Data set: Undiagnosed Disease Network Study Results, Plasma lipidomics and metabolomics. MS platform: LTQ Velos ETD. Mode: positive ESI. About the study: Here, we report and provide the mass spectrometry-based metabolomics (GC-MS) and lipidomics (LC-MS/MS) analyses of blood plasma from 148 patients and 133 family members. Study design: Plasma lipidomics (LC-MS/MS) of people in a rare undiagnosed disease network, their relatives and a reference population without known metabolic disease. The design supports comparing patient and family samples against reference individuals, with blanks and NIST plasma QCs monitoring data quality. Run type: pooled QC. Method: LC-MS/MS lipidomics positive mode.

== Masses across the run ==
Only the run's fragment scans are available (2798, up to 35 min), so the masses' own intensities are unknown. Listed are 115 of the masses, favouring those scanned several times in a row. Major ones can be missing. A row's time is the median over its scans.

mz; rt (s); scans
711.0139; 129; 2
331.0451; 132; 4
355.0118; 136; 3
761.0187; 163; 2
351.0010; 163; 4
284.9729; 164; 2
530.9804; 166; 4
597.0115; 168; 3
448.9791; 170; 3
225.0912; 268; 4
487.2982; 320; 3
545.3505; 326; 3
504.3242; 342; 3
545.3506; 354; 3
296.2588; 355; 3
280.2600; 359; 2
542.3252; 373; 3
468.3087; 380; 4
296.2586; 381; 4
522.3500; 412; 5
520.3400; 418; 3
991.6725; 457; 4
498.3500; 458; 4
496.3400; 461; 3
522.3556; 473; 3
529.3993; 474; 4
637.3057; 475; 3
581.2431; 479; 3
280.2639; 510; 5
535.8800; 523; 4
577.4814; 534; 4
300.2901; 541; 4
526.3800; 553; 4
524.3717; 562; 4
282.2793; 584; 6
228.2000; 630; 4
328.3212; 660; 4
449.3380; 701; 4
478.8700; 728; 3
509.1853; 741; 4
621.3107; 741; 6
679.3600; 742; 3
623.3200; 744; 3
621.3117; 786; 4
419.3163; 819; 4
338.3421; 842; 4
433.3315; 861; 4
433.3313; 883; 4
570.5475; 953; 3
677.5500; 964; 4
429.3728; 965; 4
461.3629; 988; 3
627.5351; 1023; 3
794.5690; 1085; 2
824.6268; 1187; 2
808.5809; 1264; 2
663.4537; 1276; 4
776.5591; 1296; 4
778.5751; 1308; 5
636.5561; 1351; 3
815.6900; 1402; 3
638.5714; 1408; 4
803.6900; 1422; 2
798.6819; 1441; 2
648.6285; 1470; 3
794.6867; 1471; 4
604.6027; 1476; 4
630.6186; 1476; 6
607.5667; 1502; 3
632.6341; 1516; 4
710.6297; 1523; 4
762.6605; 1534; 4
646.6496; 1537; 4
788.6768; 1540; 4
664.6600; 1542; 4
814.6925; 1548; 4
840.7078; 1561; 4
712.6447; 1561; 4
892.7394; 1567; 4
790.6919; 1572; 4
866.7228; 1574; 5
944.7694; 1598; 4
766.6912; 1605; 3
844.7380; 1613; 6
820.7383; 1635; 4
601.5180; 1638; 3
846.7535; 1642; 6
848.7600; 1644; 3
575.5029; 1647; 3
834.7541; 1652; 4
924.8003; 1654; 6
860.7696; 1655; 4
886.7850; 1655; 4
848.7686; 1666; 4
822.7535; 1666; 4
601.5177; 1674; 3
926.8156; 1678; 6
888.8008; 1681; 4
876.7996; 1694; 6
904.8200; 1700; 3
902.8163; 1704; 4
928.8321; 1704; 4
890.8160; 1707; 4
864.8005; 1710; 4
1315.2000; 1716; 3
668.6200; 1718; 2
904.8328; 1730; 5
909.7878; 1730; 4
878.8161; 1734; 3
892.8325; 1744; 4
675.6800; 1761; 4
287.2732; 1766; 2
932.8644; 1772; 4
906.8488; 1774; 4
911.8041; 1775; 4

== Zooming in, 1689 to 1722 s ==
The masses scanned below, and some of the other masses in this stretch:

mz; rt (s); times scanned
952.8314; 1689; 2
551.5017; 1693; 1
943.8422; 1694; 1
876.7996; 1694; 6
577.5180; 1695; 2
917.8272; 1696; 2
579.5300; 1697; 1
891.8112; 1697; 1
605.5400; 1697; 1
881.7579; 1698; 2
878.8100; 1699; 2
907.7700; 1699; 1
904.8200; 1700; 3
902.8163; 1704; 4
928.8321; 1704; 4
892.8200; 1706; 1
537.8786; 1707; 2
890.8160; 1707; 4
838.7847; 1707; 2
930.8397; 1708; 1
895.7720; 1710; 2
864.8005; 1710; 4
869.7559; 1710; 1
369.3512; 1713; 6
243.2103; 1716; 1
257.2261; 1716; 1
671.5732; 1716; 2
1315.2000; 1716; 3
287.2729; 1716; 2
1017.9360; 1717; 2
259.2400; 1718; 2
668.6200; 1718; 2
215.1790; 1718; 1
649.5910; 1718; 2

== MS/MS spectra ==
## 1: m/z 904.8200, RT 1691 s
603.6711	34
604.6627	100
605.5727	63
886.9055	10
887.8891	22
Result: Tentative composition C57H108NO6+. The selected precursor is its M+2 isotope peak.

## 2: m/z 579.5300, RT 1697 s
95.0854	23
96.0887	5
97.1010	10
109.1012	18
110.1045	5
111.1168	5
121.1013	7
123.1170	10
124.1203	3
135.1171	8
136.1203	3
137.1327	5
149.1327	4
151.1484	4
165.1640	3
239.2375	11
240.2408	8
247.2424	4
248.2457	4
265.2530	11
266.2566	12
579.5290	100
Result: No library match. Formula: undetermined. By mass alone: 165.1640 C12H21+, 151.1484 C11H19+, 149.1327 C11H17+, 137.1327 C10H17+, 135.1171 C10H15+, 123.1170 C9H15+, 121.1013 C9H13+, 111.1168 C8H15+, 109.1012 C8H13+, 97.1010 C7H13+, 95.0854 C7H11+.

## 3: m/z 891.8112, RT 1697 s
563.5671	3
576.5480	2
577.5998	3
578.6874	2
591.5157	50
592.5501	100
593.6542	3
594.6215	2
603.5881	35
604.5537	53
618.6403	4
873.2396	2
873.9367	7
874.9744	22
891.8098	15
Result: Tentative composition C55H107N2O6+. This ion alone may not settle the call.

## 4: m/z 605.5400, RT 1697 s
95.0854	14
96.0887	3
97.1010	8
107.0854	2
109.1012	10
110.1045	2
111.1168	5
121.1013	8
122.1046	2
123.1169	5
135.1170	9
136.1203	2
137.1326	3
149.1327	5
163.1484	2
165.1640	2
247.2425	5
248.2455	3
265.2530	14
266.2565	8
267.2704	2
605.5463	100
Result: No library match. Formula candidates: C41H69N2O+ 0.19. By mass alone: 165.1640 C12H21+, 163.1484 C12H19+, 149.1327 C11H17+, 137.1326 C10H17+, 135.1170 C10H15+, 123.1169 C9H15+, 121.1013 C9H13+, 111.1168 C8H15+, 109.1012 C8H13+, 107.0854 C8H11+, 97.1010 C7H13+, 95.0854 C7H11+.

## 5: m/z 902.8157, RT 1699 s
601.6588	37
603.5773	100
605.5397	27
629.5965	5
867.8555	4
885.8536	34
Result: Tentative composition C57H108NO6+. A better scan would help confirm this.

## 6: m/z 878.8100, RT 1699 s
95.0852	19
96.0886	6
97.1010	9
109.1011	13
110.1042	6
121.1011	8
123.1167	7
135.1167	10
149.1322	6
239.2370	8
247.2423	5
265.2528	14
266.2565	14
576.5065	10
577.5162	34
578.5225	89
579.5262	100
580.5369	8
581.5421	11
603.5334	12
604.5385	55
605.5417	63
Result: Tentative composition C55H106NO6+. The selected precursor is its M+2 isotope peak.

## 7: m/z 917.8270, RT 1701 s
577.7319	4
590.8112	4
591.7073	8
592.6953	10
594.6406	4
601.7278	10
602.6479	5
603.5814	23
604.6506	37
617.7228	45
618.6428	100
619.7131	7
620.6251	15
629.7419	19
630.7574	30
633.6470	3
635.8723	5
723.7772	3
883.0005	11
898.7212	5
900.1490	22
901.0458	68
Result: Tentative composition C57H109N2O6+. This ion alone may not settle the call.

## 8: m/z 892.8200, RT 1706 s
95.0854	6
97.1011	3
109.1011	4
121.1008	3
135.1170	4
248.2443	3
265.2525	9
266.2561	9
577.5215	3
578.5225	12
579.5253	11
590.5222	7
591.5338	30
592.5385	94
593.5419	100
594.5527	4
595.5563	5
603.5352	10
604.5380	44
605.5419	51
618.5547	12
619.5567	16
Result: Tentative composition C56H108NO6+. The selected precursor is its M+2 isotope peak.

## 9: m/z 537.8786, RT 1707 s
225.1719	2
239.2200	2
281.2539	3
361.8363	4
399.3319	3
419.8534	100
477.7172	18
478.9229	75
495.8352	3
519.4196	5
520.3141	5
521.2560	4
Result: Likely inorganic or metal-containing ion. A better scan would help confirm this. (p = 0.78)

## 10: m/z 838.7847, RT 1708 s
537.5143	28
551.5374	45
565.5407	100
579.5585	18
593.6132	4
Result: Tentative composition C52H104NO6+. (p = 0.87).
Assigned peaks:
- 551.5374 C36H71O3+

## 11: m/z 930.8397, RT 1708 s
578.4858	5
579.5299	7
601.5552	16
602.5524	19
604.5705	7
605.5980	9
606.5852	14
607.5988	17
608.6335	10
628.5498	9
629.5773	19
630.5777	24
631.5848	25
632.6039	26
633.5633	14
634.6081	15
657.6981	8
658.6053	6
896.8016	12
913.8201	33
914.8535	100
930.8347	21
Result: The ion is C59H110NO6+. The selected precursor is its M+2 isotope peak.

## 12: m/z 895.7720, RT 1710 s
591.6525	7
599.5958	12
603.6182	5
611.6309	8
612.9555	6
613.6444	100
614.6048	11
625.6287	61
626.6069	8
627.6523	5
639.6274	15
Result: The ion is C56H104NaO6+. A better scan would help confirm this.

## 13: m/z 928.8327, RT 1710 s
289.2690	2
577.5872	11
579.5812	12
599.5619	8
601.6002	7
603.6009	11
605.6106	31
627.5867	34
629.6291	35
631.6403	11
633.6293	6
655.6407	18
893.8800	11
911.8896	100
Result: Tentative composition C59H110NO6+.

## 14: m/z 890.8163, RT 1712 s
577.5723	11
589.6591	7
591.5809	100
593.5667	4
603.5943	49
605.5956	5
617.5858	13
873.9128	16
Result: Tentative composition C56H108NO6+. A better scan would help confirm this.

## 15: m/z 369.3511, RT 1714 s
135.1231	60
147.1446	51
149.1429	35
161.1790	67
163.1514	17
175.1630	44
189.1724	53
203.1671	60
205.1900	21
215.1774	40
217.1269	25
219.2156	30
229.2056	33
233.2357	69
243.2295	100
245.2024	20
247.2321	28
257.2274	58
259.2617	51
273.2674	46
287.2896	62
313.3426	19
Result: Tentative composition C27H45+. Much of the strong signal is not assigned to this ion.

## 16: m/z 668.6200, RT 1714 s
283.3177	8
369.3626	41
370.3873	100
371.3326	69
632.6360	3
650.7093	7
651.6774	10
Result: Tentative composition C41H82NO5+. A better scan would help confirm this.

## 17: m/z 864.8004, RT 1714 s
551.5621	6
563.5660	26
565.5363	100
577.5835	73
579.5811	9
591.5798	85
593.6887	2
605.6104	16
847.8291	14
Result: The ion is C54H106NO6+. A better scan would help confirm this.

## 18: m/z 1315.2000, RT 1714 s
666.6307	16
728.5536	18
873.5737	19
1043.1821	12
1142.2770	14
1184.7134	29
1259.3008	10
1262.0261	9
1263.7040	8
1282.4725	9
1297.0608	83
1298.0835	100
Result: The ion is C90H156NO4+. This ion alone may not settle the call. Much of the strong signal is not assigned to this ion.

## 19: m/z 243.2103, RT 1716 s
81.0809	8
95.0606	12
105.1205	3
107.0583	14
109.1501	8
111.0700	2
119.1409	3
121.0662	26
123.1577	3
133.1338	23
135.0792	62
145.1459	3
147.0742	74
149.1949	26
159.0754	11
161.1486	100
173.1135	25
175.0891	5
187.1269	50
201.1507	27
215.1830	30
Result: The ion is C18H27+. A better scan would help confirm this. Much of the strong signal is not assigned to this ion.

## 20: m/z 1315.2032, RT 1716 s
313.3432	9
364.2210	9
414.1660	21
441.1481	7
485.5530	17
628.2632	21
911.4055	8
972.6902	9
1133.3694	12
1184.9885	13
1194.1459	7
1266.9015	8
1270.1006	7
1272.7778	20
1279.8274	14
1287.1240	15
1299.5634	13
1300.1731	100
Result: Tentative composition C90H156NO4+. This ion alone may not settle the call. Much of the strong signal is not assigned to this ion.

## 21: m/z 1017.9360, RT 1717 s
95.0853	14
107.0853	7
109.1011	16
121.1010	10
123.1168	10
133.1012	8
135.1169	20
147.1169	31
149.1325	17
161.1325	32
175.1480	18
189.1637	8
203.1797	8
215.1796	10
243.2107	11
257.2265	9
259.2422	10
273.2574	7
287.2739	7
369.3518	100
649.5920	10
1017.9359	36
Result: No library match. Formula: undetermined. By mass alone: 161.1325 C12H17+, 149.1325 C11H17+, 147.1169 C11H15+, 135.1169 C10H15+, 133.1012 C10H13+, 123.1168 C9H15+, 121.1010 C9H13+, 109.1011 C8H13+, 107.0853 C8H11+, 95.0853 C7H11+.

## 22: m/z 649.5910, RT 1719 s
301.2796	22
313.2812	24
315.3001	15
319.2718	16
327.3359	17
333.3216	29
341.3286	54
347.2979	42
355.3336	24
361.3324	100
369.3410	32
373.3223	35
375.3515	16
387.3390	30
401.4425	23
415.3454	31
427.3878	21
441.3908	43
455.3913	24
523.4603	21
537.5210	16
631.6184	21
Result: Tentative composition C45H77O2+. A better scan would help confirm this. Much of the strong signal is not assigned to this ion.

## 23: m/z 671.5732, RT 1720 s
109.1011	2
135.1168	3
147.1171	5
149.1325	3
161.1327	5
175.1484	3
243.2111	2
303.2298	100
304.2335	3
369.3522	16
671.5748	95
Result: C45H76O2, [M+Na]+: CE 18:2 or an isomer (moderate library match). Belongs to cholesteryl ester.
Assigned peaks:
- 161.1327 C12H17+
- 303.2298 C18H32NaO2+
- 369.3522 C27H45+
- 671.5748 C45H76NaO2+ (precursor)

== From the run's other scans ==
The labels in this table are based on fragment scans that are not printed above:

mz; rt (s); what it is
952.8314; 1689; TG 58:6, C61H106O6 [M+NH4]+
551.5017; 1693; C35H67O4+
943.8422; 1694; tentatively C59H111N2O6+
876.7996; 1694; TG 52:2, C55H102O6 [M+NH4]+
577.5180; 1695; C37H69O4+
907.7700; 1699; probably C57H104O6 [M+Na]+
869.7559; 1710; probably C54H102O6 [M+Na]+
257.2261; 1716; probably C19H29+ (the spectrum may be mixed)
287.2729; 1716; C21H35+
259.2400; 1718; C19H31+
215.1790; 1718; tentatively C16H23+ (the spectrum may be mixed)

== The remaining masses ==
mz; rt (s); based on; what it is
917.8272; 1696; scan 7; tentatively C57H109N2O6+
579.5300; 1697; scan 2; unassigned
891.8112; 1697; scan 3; tentatively C55H107N2O6+
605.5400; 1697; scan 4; unassigned
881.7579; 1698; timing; probably [M+Na]+ of the molecule that gives 876.7996 (TG 52:2)
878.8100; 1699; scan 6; perhaps an isotope peak of C55H106NO6+
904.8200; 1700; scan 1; perhaps an isotope peak of C57H108NO6+
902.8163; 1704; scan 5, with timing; probably [M+NH4]+ of the molecule that gives 907.7700 (C57H104O6)
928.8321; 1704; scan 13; tentatively C59H110NO6+
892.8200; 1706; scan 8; perhaps an isotope peak of C56H108NO6+
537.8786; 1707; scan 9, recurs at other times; probably an inorganic or metal-containing ion (perhaps background, or a peak's tail)
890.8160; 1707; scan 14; tentatively C56H108NO6+
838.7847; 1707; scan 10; tentatively C52H104NO6+
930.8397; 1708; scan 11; perhaps an isotope peak of C59H110NO6+
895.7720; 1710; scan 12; probably C56H104NaO6+
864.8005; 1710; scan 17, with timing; probably [M+NH4]+ of the molecule that gives 869.7559 (C54H102O6)
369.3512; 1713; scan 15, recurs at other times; tentatively C27H45+ (the spectrum may be mixed) (perhaps background, or a peak's tail)
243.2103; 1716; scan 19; probably C18H27+ (the spectrum may be mixed)
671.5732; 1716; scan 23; tentatively CE 18:2 or an isomer, C45H76O2 [M+Na]+
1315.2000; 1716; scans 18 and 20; probably C90H156NO4+ (the spectrum may be mixed)
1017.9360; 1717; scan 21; unassigned
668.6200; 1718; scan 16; tentatively C41H82NO5+
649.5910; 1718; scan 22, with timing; probably [M+H]+ of the molecule that gives 671.5732 (tentatively CE 18:2 or an isomer)

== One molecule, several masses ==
- At 1694 s, 2 masses probably come from one molecule, TG 52:2 (C55H102O6): 876.7996 [M+NH4]+ and 881.7579 [M+Na]+.
- At 1699 s, 2 masses probably come from one molecule, C57H104O6: 907.7700 [M+Na]+ and 902.8163 [M+NH4]+.
- At 1710 s, 2 masses probably come from one molecule, C54H102O6: 869.7559 [M+Na]+ and 864.8005 [M+NH4]+.
- At 1716 s, 2 masses probably come from one molecule, tentatively CE 18:2 or an isomer (C45H76O2): 671.5732 [M+Na]+ and 649.5910 [M+H]+.